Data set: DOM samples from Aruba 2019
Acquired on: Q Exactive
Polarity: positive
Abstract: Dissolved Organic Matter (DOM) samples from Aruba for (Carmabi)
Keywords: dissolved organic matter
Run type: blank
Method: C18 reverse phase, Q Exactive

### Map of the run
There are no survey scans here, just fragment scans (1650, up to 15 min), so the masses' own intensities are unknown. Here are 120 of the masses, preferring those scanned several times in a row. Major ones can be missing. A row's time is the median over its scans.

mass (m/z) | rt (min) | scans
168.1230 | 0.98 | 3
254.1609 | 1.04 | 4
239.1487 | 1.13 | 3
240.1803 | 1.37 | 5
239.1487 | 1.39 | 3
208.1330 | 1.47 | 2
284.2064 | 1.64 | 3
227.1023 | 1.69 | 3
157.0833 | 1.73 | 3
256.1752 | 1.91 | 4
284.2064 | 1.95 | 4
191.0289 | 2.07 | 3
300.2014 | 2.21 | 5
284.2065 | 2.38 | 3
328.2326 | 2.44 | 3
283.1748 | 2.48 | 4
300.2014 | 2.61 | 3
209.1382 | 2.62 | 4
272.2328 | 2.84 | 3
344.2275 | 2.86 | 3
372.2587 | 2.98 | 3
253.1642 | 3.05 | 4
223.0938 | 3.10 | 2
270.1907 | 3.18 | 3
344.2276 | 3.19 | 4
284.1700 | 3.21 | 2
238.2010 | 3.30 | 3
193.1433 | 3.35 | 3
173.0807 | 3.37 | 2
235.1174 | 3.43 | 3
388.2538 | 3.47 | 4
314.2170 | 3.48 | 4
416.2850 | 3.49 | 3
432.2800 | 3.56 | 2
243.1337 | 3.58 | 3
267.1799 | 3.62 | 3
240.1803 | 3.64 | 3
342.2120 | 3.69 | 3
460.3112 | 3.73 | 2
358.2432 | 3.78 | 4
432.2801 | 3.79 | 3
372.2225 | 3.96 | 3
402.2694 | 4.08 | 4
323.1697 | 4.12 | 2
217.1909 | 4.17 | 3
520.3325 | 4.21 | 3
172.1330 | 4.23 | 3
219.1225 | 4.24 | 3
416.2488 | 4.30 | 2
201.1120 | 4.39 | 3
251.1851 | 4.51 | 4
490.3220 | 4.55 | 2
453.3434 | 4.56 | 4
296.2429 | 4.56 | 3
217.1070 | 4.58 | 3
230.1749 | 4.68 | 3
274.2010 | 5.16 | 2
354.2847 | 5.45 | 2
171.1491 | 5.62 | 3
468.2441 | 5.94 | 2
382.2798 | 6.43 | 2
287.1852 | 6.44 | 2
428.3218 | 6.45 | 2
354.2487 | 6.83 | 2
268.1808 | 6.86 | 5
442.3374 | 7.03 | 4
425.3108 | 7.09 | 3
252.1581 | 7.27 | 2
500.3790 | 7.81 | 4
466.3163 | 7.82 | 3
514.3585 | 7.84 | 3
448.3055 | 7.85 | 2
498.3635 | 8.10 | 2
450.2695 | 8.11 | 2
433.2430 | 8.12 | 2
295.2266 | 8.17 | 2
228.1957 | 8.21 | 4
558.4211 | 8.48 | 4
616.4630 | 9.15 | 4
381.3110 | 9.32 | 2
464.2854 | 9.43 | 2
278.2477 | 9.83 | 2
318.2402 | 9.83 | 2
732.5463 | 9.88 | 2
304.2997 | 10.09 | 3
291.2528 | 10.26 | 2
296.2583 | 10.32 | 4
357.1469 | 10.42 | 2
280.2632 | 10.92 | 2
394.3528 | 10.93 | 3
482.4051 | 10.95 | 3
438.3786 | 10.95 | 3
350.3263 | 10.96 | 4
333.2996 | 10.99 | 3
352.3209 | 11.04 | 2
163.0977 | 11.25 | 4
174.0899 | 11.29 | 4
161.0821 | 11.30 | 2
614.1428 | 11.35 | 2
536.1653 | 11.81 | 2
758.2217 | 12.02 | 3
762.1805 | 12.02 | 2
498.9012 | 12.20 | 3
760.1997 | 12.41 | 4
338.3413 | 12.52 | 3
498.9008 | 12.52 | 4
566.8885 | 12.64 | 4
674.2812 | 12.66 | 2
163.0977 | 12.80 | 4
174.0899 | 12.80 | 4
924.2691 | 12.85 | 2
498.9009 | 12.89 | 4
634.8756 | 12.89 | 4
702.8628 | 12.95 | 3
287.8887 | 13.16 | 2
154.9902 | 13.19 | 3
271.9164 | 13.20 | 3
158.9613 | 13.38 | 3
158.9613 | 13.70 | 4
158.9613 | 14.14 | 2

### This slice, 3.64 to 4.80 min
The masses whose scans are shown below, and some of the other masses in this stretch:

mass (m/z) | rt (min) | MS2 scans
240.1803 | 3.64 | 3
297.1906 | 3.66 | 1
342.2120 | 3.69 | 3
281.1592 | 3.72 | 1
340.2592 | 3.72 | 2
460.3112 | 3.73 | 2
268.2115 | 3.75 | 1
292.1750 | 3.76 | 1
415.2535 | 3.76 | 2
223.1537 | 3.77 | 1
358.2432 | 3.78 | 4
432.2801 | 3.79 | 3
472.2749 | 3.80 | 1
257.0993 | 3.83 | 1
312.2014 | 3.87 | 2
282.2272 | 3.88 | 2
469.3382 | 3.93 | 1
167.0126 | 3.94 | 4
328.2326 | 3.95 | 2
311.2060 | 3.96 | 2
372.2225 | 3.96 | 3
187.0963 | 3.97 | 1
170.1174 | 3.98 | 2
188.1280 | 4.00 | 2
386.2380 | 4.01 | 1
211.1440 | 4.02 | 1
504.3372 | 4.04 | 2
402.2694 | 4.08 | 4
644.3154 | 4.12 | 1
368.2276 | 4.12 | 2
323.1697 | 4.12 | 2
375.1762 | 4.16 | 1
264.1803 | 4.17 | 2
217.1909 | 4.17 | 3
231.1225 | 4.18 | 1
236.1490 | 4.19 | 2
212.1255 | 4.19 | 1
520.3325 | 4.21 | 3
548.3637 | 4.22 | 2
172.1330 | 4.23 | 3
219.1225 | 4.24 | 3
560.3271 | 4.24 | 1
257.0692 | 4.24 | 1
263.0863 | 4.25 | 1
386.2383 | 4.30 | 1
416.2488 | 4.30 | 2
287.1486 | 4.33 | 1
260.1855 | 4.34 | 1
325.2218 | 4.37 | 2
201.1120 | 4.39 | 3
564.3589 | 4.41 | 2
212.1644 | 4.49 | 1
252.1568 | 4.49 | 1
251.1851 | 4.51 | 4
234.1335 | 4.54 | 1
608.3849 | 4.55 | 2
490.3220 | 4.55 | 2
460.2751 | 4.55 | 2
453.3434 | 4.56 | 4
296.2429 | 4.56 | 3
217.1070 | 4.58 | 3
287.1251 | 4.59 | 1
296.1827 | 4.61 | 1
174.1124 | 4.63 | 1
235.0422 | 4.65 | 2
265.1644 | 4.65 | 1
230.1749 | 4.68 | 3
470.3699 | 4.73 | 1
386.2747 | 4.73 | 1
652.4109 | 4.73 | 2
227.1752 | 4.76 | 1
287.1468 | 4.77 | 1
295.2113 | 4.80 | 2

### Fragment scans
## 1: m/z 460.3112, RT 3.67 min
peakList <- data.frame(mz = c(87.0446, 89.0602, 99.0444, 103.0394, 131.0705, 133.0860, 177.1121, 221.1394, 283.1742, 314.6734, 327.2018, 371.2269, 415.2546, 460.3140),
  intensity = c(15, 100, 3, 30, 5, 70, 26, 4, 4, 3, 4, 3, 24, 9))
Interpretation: [M+NH4]+ of C20H42O10; best candidate, uncertain: PEG-10EO, CCOCCOCCOCCOCCOCCOCCOCCOCCOCCO. Class: Organooxygen compounds.
Peaks: 460.3140 precursor; 415.2546 C18H39O10+ (loss of C2H7N); 327.2018 C14H31O8+; 177.1121 C8H17O4+; 133.0860 C6H13O3+; 131.0705 C6H11O3+; 103.0394 C4H7O3+; 89.0602 C4H9O2+; 87.0446 C4H7O2+
Possible structures for C20H42O10 [M+NH4]+ (probability): PEG-10EO, CCOCCOCCOCCOCCOCCOCCOCCOCCOCCO: 54%; none of these: 46%

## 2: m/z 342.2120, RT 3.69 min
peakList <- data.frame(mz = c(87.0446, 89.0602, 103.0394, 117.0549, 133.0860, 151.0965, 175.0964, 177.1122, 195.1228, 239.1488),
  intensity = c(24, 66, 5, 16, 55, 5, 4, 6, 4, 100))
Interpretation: C14H32NO8+; most likely C14H28O8 as [M+NH4]+. No structure assigned.
Peaks: 239.1488 C10H23O6+; 195.1228 C8H19O5+; 177.1122 C8H17O4+; 151.0965 C6H15O4+; 133.0860 C6H13O3+; 117.0549 C5H9O3+; 103.0394 C4H7O3+; 89.0602 C4H9O2+; 87.0446 C4H7O2+
Possible structures for C14H28O8 [M+NH4]+ (probability): COC(=O)CCOCCOCCOCCOCCOCCO: 5%; CC(C)(OCCOCCOCCOCCOCCO)C(=O)O (in silico): 4%; formylmethyl hexaethylene glycol, O=CCOCCOCCOCCOCCOCCOCCO: 3%; none of these: 88%

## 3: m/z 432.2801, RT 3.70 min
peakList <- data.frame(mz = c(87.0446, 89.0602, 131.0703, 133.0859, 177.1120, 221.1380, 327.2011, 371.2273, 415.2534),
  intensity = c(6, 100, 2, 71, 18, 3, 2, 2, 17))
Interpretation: Likely Nonaethylene glycol, OCCOCCOCCOCCOCCOCCOCCOCCOCCO (C18H38O10, [M+NH4]+). Class: Organooxygen compounds.
Peaks: 415.2534 C18H39O10+ (loss of NH3); 177.1120 C8H17O4+; 133.0859 C6H13O3+; 89.0602 C4H9O2+; 87.0446 C4H7O2+
Possible structures for C18H38O10 [M+NH4]+ (probability): Nonaethylene glycol, OCCOCCOCCOCCOCCOCCOCCOCCOCCO: 88%; none of these: 12%

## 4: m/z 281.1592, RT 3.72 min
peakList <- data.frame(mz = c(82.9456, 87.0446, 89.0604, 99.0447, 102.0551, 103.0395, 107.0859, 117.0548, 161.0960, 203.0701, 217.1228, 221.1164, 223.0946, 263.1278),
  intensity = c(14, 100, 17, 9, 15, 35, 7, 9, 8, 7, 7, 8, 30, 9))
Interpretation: Ion formula probably C12H25O7+. The call may need more than this one scan.
Peaks: 161.0960 C11H13O+; 117.0548 C5H9O3+; 107.0859 C8H11+; 103.0395 C4H7O3+; 99.0447 C5H7O2+; 89.0604 C4H9O2+; 87.0446 C4H7O2+
Possible structures for C12H24O7 [M+H]+ (probability): COCCOCCOCCOCCOCC(=O)OC: 34%; COCCOCCOCCOCCOC(=O)COC: 3%; none of these: 63%

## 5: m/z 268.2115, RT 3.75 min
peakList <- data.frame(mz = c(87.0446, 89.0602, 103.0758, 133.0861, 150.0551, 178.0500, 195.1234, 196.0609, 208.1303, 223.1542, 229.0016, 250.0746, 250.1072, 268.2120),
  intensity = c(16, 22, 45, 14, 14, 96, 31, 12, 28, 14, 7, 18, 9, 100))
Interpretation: Ion formula probably C12H30NO5+. The call may need more than this one scan.
Peaks: 268.2120 precursor; 223.1542 C10H23O5+ (loss of C2H7N); 195.1234 C8H19O5+ (loss of C4H11N); 133.0861 C6H13O3+; 103.0758 C5H11O2+; 89.0602 C4H9O2+; 87.0446 C4H7O2+

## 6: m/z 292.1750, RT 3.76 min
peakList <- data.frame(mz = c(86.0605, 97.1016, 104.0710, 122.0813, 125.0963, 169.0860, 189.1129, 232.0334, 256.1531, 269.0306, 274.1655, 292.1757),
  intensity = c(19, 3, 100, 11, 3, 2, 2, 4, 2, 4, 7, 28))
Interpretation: C13H26NO6+; most likely C13H25NO6 as [M+H]+. No structure assigned.
Peaks: 292.1757 precursor; 274.1655 C13H24NO5+ (loss of H2O); 122.0813 C4H12NO3+; 104.0710 C4H10NO2+; 86.0605 C4H8NO+
Possible structures for C13H25NO6 [M+H]+ (probability): O=C(O)CCCCCCCC(=O)NC(CO)(CO)CO (in silico): 20%; none of these: 80%

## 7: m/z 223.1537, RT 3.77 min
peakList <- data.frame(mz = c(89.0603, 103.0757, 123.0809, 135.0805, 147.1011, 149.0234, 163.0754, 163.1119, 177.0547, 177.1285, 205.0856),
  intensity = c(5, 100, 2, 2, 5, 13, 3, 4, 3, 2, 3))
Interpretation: [M+H]+ of C10H22O5; a weak lead is Tetraglyme, COCCOCCOCCOCCOC or something close to it. Class: Organooxygen compounds.
Peaks: 147.1011 C7H15O3+ (loss of C3H8O2); 103.0757 C5H11O2+; 89.0603 C4H9O2+
Possible structures for C10H22O5 [M+H]+ (probability): Tetraglyme, COCCOCCOCCOCCOC: 29%; none of these: 71%

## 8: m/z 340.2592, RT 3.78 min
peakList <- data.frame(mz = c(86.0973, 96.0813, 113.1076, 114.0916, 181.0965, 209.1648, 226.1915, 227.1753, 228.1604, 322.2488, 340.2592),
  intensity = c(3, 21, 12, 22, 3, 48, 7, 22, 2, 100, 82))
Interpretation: Likely O=C1CCCCCNC(=O)CCCCCNC(=O)CCCCCN1 (C18H33N3O3, [M+H]+). Class: Lactams.
Peaks: 340.2592 precursor; 322.2488 C18H32N3O2+ (loss of H2O); 227.1753 C12H23N2O2+; 226.1915 C12H24N3O+; 209.1648 C12H21N2O+; 114.0916 C6H12NO+; 113.1076 C6H13N2+; 96.0813 C6H10N+
Possible structures for C18H33N3O3 [M+H]+ (probability): O=C1CCCCCNC(=O)CCCCCNC(=O)CCCCCN1: 75%; none of these: 25%

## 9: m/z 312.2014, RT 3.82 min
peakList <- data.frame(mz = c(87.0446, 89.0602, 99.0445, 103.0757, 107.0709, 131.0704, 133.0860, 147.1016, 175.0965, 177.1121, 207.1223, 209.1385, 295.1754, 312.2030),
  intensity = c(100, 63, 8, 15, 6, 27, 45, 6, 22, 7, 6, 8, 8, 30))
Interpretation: C13H30NO7+; most likely C13H26O7 as [M+NH4]+. No structure assigned.
Peaks: 312.2030 precursor; 295.1754 C13H27O7+ (loss of NH3); 209.1385 C9H21O5+; 207.1223 C9H19O5+; 177.1121 C8H17O4+; 147.1016 C7H15O3+; 133.0860 C6H13O3+; 131.0704 C6H11O3+; 107.0709 C4H11O3+; 103.0757 C5H11O2+; 99.0445 C5H7O2+; 89.0602 C4H9O2+; 87.0446 C4H7O2+
Possible structures for C13H26O7 [M+NH4]+ (probability): COCCOCCOCCOCCOCCC(=O)OC: 29%; OCCOCCOCCOCCOCCOCC1CO1: 4%; COCCOCCOCCOCCOCCOCC=O: 4%; none of these: 63%

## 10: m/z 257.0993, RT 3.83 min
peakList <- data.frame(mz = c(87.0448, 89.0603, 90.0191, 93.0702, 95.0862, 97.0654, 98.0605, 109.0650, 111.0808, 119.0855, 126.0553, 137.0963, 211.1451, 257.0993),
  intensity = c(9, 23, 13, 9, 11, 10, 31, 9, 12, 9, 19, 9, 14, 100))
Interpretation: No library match. No formula scored well. By mass alone: 126.0553 C6H8NO2+, 119.0855 C9H11+, 111.0808 C7H11O+, 97.0654 C6H9O+, 93.0702 C7H9+, 89.0603 C4H9O2+. Possible markers: 89.0603 (polyethylene glycol unit).

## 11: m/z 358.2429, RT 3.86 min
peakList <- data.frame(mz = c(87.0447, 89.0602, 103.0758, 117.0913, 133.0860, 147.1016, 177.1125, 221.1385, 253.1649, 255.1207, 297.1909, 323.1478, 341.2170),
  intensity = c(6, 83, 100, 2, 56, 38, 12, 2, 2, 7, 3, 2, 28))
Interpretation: Likely COCCOCCOCCOCCOCCOCCOCCO (C15H32O8, [M+NH4]+). Class: Organooxygen compounds.
Peaks: 341.2170 C15H33O8+ (loss of NH3); 177.1125 C8H17O4+; 147.1016 C7H15O3+; 133.0860 C6H13O3+; 103.0758 C5H11O2+; 89.0602 C4H9O2+; 87.0447 C4H7O2+
Possible structures for C15H32O8 [M+NH4]+ (probability): COCCOCCOCCOCCOCCOCCOCCO: 76%; none of these: 24%

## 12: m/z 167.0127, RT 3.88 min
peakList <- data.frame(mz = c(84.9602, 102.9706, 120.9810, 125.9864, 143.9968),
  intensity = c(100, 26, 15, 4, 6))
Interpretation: Reads as inorganic or metal-containing ion.

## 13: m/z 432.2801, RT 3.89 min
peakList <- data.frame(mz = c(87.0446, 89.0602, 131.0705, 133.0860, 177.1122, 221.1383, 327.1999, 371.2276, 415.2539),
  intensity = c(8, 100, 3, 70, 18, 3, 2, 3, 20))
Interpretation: Likely Nonaethylene glycol, OCCOCCOCCOCCOCCOCCOCCOCCOCCO (C18H38O10, [M+NH4]+). Class: Organooxygen compounds.
Peaks: 415.2539 C18H39O10+ (loss of NH3); 177.1122 C8H17O4+; 133.0860 C6H13O3+; 89.0602 C4H9O2+; 87.0446 C4H7O2+
Possible structures for C18H38O10 [M+NH4]+ (probability): Nonaethylene glycol, OCCOCCOCCOCCOCCOCCOCCOCCOCCO: 88%; none of these: 12%

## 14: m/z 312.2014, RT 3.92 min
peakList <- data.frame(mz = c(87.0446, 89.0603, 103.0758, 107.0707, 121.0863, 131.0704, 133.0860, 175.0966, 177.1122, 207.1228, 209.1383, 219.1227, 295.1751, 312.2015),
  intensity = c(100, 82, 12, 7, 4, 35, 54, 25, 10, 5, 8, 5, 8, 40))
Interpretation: C13H30NO7+; most likely C13H26O7 as [M+NH4]+. No structure assigned.
Peaks: 312.2015 precursor; 295.1751 C13H27O7+ (loss of NH3); 219.1227 C10H19O5+; 209.1383 C9H21O5+; 207.1228 C9H19O5+; 177.1122 C8H17O4+; 133.0860 C6H13O3+; 131.0704 C6H11O3+; 107.0707 C4H11O3+; 103.0758 C5H11O2+; 89.0603 C4H9O2+; 87.0446 C4H7O2+
Possible structures for C13H26O7 [M+NH4]+ (probability): COCCOCCOCCOCCOCCC(=O)OC: 29%; OCCOCCOCCOCCOCCOCC1CO1: 4%; COCCOCCOCCOCCOCCOCC=O: 4%; none of these: 63%

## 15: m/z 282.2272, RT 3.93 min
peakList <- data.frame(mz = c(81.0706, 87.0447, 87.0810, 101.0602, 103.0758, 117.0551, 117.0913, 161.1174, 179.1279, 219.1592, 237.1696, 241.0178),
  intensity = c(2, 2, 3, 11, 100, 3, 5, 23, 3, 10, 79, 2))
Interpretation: C13H32NO5+; most likely C13H28O5 as [M+NH4]+. No structure assigned.
Peaks: 237.1696 C11H25O5+ (loss of C2H7N); 219.1592 C11H23O4+; 117.0913 C6H13O2+; 103.0758 C5H11O2+; 101.0602 C5H9O2+

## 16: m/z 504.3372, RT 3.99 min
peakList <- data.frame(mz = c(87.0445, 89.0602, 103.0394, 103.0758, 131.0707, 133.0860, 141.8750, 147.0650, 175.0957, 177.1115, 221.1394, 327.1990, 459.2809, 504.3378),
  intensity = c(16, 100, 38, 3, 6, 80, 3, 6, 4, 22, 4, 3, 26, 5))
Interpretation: C22H50NO11+; most likely C22H46O11 as [M+NH4]+. No structure assigned. Class: Organooxygen compounds.
Peaks: 504.3378 precursor; 459.2809 C20H43O11+ (loss of C2H7N); 177.1115 C8H17O4+; 147.0650 C6H11O4+; 133.0860 C6H13O3+; 131.0707 C6H11O3+; 103.0394 C4H7O3+; 89.0602 C4H9O2+; 87.0445 C4H7O2+

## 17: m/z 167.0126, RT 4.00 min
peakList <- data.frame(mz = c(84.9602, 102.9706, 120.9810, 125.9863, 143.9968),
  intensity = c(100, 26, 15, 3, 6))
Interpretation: Reads as inorganic or metal-containing ion.

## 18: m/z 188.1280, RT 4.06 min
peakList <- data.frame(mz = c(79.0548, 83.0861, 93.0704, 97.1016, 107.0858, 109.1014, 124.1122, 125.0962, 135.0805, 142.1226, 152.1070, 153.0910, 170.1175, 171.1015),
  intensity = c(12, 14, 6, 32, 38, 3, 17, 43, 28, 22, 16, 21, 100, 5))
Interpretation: [M+H]+ of C9H17NO3; best candidate, uncertain: 9-amino-9-oxononanoic acid, NC(=O)CCCCCCCC(=O)O. Class: Fatty Acyls.
Peaks: 171.1015 C9H15O3+ (loss of NH3); 170.1175 C9H16NO2+ (loss of H2O); 153.0910 C9H13O2+ (loss of H2O + NH3); 152.1070 C9H14NO+ (loss of 2 H2O); 142.1226 C8H16NO+ (loss of CH2O2); 135.0805 C9H11O+ (loss of 2 H2O + NH3); 125.0962 C8H13O+ (loss of CH5NO2); 124.1122 C8H14N+ (loss of CH2O2 + H2O); 107.0858 C8H11+; 97.1016 C7H13+ (loss of C2H5NO3); 93.0704 C7H9+; 83.0861 C6H11+; 79.0548 C6H7+
Possible structures for C9H17NO3 [M+H]+ (probability): 9-amino-9-oxononanoic acid, NC(=O)CCCCCCCC(=O)O: 53%; 8-amino-7-oxononanoic acid, CC(N)C(=O)CCCCCC(=O)O: 7%; 8-amino-2-methyl-8-oxooctanoic acid, CC(CCCCCC(N)=O)C(=O)O: 5%; none of these: 35%

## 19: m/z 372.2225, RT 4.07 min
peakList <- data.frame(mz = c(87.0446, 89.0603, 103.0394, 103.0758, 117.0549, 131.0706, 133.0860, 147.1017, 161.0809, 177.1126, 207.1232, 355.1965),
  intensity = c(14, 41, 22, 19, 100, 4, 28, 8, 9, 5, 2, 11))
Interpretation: Likely COC(=O)COCCOCCOCCOCCOCCOCCO (C15H30O9, [M+NH4]+). Class: Carboxylic acids and derivatives.
Peaks: 355.1965 C15H31O9+ (loss of NH3); 177.1126 C8H17O4+; 161.0809 C7H13O4+; 147.1017 C7H15O3+; 133.0860 C6H13O3+; 131.0706 C6H11O3+; 117.0549 C5H9O3+; 103.0758 C5H11O2+; 103.0394 C4H7O3+; 89.0603 C4H9O2+; 87.0446 C4H7O2+
Possible structures for C15H30O9 [M+NH4]+ (probability): COC(=O)COCCOCCOCCOCCOCCOCCO: 73%; O=C(O)CCOCCOCCOCCOCCOCCOCCO: 5%; none of these: 22%

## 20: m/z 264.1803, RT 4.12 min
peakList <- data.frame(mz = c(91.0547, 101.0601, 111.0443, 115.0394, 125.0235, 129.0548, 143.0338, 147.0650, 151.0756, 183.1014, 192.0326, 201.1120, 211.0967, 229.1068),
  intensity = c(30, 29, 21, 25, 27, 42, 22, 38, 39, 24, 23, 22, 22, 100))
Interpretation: Ion formula probably C12H26NO5+. This ion alone may not settle the call.
Peaks: 201.1120 C10H17O4+; 183.1014 C10H15O3+; 151.0756 C9H11O2+; 147.0650 C6H11O4+; 143.0338 C6H7O4+; 129.0548 C6H9O3+; 125.0235 C6H5O3+; 115.0394 C5H7O3+; 111.0443 C6H7O2+; 101.0601 C5H9O2+; 91.0547 C7H7+

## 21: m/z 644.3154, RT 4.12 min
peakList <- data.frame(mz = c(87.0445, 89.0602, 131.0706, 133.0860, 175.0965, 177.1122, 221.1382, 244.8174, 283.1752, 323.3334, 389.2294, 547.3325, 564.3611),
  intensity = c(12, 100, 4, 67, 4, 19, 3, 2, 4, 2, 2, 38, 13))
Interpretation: [M+NH4]+ of C24H50O16S; best candidate, uncertain: O=S(=O)(O)OCCOCCOCCOCCOCCOCCOCCOCCOCCOCCOCCOCCO.
Peaks: 547.3325 C24H51O13+ (loss of H3NO3S); 177.1122 C8H17O4+; 133.0860 C6H13O3+; 89.0602 C4H9O2+; 87.0445 C4H7O2+
Possible structures for C24H50O16S [M+NH4]+ (probability): O=S(=O)(O)OCCOCCOCCOCCOCCOCCOCCOCCOCCOCCOCCOCCO: 64%; none of these: 36%

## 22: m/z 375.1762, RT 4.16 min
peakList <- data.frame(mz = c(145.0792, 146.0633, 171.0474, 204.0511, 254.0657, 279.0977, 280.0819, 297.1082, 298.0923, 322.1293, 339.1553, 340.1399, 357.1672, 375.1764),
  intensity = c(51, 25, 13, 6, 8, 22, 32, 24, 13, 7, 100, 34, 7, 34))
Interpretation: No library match. No formula scored well. Mass differences fit H2O + NH3 to 340.1399, 2 H2O to 339.1553.

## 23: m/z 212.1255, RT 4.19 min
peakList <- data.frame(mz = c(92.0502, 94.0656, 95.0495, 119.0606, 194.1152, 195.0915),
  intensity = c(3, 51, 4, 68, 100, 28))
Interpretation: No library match. No formula scored well. Mass differences fit H2O to 194.1152.

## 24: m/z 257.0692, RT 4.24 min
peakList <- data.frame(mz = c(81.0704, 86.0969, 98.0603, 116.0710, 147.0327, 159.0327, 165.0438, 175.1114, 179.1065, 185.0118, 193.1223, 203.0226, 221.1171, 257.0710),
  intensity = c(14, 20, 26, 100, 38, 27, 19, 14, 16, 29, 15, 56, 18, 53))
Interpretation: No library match. No formula scored well. By mass alone: 116.0710 C5H10NO2+, 98.0603 C5H8NO+, 86.0969 C5H12N+, 81.0704 C6H9+. Possible markers: 86.0969 (leucine or isoleucine immonium).

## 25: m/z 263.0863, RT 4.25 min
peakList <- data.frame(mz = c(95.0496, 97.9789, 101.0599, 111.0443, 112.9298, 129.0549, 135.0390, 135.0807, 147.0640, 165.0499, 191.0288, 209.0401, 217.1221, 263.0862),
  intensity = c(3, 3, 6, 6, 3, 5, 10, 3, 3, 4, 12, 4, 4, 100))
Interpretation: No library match. No formula scored well. By mass alone: 135.0807 C9H11O+, 129.0549 C6H9O3+, 111.0443 C6H7O2+, 101.0599 C5H9O2+, 95.0496 C6H7O+.

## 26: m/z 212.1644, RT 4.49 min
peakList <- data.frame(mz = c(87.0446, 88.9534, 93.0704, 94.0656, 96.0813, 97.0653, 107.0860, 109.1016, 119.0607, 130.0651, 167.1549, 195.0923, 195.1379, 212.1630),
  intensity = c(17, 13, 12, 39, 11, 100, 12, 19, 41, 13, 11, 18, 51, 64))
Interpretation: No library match. No formula scored well. Mass differences fit NH3 to 195.1379. By mass alone: 167.1549 C10H19N2+, 109.1016 C8H13+, 107.0860 C8H11+, 97.0653 C6H9O+, 96.0813 C6H10N+, 94.0656 C6H8N+, 93.0704 C7H9+, 87.0446 C4H7O2+.

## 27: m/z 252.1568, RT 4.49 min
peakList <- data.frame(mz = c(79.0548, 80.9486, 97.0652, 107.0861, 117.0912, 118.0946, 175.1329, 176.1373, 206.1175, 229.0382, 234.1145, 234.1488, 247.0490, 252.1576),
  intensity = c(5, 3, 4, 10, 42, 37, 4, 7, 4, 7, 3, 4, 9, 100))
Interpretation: Likely Icaridin, CCC(C)OC(=O)N1CCCCC1CCO (C12H23NO3, [M+Na]+). Class: Piperidines. This ion alone may not settle the call.
Peaks: 252.1576 precursor; 175.1329 C9H19O3+ (loss of C3H4NNa); 117.0912 C6H13O2+; 107.0861 C8H11+; 97.0652 C6H9O+; 79.0548 C6H7+

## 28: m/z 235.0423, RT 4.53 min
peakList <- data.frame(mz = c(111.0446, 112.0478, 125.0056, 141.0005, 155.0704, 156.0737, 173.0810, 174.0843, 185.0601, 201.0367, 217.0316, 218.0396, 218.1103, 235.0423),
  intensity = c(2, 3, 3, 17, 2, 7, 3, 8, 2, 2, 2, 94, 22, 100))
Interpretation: C12H11O3S+; most likely C12H10O3S as [M+H]+. No structure assigned.
Peaks: 235.0423 precursor; 218.0396 C12H10O2S+•; 141.0005 C6H5O2S+ (loss of C6H6O)
Possible structures for C12H10O3S [M+H]+ (probability): 4-(4-hydroxyphenyl)sulfinylphenol, O=S(c1ccc(O)cc1)c1ccc(O)cc1: 18%; none of these: 82%

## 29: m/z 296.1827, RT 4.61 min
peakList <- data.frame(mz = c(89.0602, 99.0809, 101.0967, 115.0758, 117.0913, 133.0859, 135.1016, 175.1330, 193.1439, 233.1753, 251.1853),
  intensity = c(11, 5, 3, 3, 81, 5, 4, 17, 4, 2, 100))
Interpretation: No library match. Formula candidates: C14H27NNaO4+, score 0.11. By mass alone: 117.0913 C6H13O2+, 89.0602 C4H9O2+.

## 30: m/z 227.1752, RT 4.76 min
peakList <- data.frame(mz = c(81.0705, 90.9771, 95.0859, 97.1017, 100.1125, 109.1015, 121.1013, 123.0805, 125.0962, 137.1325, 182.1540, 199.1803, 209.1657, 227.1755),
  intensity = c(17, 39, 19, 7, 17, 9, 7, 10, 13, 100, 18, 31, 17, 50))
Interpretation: Ion formula probably C12H23N2O2+.
Peaks: 227.1755 precursor; 209.1657 C12H21N2O+ (loss of H2O); 199.1803 C11H23N2O+ (loss of CO); 182.1540 C11H20NO+ (loss of CH3NO); 137.1325 C10H17+ (loss of C2H6N2O2); 125.0962 C8H13O+; 123.0805 C8H11O+; 121.1013 C9H13+; 109.1015 C8H13+; 100.1125 C6H14N+; 97.1017 C7H13+; 95.0859 C7H11+; 81.0705 C6H9+

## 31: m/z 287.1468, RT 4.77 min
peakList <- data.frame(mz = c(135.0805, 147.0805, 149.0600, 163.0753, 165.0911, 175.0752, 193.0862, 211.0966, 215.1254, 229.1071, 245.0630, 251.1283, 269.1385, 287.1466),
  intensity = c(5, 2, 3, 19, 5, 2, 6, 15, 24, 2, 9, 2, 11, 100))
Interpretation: Ion formula probably C12H24NaO6+. This ion alone may not settle the call.
Peaks: 287.1466 precursor; 215.1254 C9H20NaO4+ (loss of C3H4O2); 165.0911 C10H13O2+; 163.0753 C10H11O2+; 149.0600 C9H9O2+; 147.0805 C10H11O+; 135.0805 C9H11O+

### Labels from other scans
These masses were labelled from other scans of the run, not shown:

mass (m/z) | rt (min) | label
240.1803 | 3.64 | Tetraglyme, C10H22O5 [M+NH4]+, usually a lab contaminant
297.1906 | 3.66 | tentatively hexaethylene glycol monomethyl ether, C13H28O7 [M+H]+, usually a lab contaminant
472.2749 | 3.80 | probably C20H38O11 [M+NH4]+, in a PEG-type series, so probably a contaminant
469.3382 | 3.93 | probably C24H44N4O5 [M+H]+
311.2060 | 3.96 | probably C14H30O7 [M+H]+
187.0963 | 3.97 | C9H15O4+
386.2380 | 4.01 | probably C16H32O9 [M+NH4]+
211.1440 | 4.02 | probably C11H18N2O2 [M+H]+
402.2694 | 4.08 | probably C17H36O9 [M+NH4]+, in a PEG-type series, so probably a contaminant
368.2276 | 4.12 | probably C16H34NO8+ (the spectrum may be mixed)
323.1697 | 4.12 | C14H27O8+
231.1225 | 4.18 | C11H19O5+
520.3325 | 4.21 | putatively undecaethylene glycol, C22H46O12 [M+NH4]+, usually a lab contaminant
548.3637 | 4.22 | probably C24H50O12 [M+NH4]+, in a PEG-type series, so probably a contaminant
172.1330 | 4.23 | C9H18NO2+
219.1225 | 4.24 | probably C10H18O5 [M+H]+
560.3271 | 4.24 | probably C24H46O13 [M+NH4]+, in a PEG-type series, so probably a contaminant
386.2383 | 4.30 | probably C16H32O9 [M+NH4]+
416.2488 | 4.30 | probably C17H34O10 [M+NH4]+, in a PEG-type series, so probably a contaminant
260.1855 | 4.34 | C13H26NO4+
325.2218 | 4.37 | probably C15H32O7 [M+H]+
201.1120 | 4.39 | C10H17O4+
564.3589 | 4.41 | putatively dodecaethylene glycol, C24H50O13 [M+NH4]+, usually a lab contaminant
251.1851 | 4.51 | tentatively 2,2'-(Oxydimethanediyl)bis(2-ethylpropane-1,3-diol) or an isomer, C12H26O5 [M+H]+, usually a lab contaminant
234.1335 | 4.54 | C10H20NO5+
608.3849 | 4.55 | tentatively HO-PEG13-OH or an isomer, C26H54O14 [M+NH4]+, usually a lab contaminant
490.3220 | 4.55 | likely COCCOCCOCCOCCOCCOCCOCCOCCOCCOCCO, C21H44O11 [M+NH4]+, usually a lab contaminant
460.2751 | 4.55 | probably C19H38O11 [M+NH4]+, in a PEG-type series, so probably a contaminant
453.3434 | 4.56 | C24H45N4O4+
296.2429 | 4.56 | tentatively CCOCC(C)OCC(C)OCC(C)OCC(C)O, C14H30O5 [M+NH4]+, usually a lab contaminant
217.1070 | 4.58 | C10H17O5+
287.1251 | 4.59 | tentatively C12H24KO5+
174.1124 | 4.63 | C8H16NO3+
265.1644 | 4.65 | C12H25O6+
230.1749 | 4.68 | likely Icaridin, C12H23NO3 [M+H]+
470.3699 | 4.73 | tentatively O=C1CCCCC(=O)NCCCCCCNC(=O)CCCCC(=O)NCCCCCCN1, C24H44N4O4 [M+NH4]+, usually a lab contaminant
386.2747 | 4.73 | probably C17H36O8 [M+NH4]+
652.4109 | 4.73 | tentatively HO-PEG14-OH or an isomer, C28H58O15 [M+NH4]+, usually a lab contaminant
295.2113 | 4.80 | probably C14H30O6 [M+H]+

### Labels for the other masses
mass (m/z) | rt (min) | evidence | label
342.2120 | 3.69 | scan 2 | probably C14H28O8 [M+NH4]+
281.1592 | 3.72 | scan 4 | tentatively C12H25O7+
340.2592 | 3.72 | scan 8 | likely O=C1CCCCCNC(=O)CCCCCNC(=O)CCCCCN1, C18H33N3O3 [M+H]+, usually a lab contaminant
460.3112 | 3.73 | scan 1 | tentatively PEG-10EO, C20H42O10 [M+NH4]+, usually a lab contaminant
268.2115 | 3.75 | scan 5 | tentatively C12H30NO5+
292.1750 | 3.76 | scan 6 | probably C13H25NO6 [M+H]+
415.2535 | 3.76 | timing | probably [M+H]+ of the molecule that gives 432.2801 (likely Nonaethylene glycol), usually a lab contaminant
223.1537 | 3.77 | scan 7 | tentatively Tetraglyme or an isomer, C10H22O5 [M+H]+, usually a lab contaminant
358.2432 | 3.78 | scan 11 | likely COCCOCCOCCOCCOCCOCCOCCO, C15H32O8 [M+NH4]+, usually a lab contaminant
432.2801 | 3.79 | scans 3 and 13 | likely Nonaethylene glycol, C18H38O10 [M+NH4]+, usually a lab contaminant
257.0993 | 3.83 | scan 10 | unlabelled
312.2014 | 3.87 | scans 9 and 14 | probably C13H26O7 [M+NH4]+
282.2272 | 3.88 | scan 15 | probably C13H28O5 [M+NH4]+
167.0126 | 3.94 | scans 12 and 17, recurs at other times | probably an inorganic or metal-containing ion (perhaps background, or a peak's tail)
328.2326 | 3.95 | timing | probably [M+NH4]+ of the molecule that gives 311.2060 (C14H30O7)
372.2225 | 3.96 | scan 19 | likely COC(=O)COCCOCCOCCOCCOCCOCCO, C15H30O9 [M+NH4]+, usually a lab contaminant
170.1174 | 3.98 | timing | probably [M+H-H2O]+ of the molecule that gives 188.1280 (tentatively 9-amino-9-oxononanoic acid)
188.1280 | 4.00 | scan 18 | tentatively 9-amino-9-oxononanoic acid, C9H17NO3 [M+H]+
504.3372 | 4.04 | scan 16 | probably C22H46O11 [M+NH4]+, in a PEG-type series, so probably a contaminant
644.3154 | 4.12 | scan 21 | tentatively O=S(=O)(O)OCCOCCOCCOCCOCCOCCOCCOCCOCCOCCOCCOCCO, C24H50O16S [M+NH4]+, usually a lab contaminant
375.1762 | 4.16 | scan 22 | unlabelled
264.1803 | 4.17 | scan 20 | tentatively C12H26NO5+
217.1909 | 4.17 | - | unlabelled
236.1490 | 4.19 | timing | probably [M+NH4]+ of the molecule that gives 219.1225 (C10H18O5)
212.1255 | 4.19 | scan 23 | unlabelled
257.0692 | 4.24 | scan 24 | unlabelled
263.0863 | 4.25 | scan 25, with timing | probably [M+2Na-H]+ of the molecule that gives 219.1225 (C10H18O5)
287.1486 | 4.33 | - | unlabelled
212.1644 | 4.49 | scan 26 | unlabelled
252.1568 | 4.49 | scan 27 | likely Icaridin, C12H23NO3 [M+Na]+
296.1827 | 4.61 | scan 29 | unlabelled
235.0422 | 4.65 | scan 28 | probably C12H10O3S [M+H]+
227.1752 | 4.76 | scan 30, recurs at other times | tentatively C12H23N2O2+ (perhaps background, or a peak's tail)
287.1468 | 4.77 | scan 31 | tentatively C12H24NaO6+

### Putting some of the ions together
- At 3.79 min, 2 masses probably come from one molecule, likely Nonaethylene glycol (C18H38O10), usually a lab contaminant: 432.2801 [M+NH4]+ and 415.2535 [M+H]+.
- At 3.96 min, 2 masses probably come from one molecule, C14H30O7: 311.2060 [M+H]+ and 328.2326 [M+NH4]+.
- At 4.00 min, 2 masses probably come from one molecule, tentatively 9-amino-9-oxononanoic acid (C9H17NO3): 188.1280 [M+H]+ and 170.1174 [M+H-H2O]+.
- At 4.24 min, 3 masses probably come from one molecule, C10H18O5: 219.1225 [M+H]+, 236.1490 [M+NH4]+ and 263.0863 [M+2Na-H]+.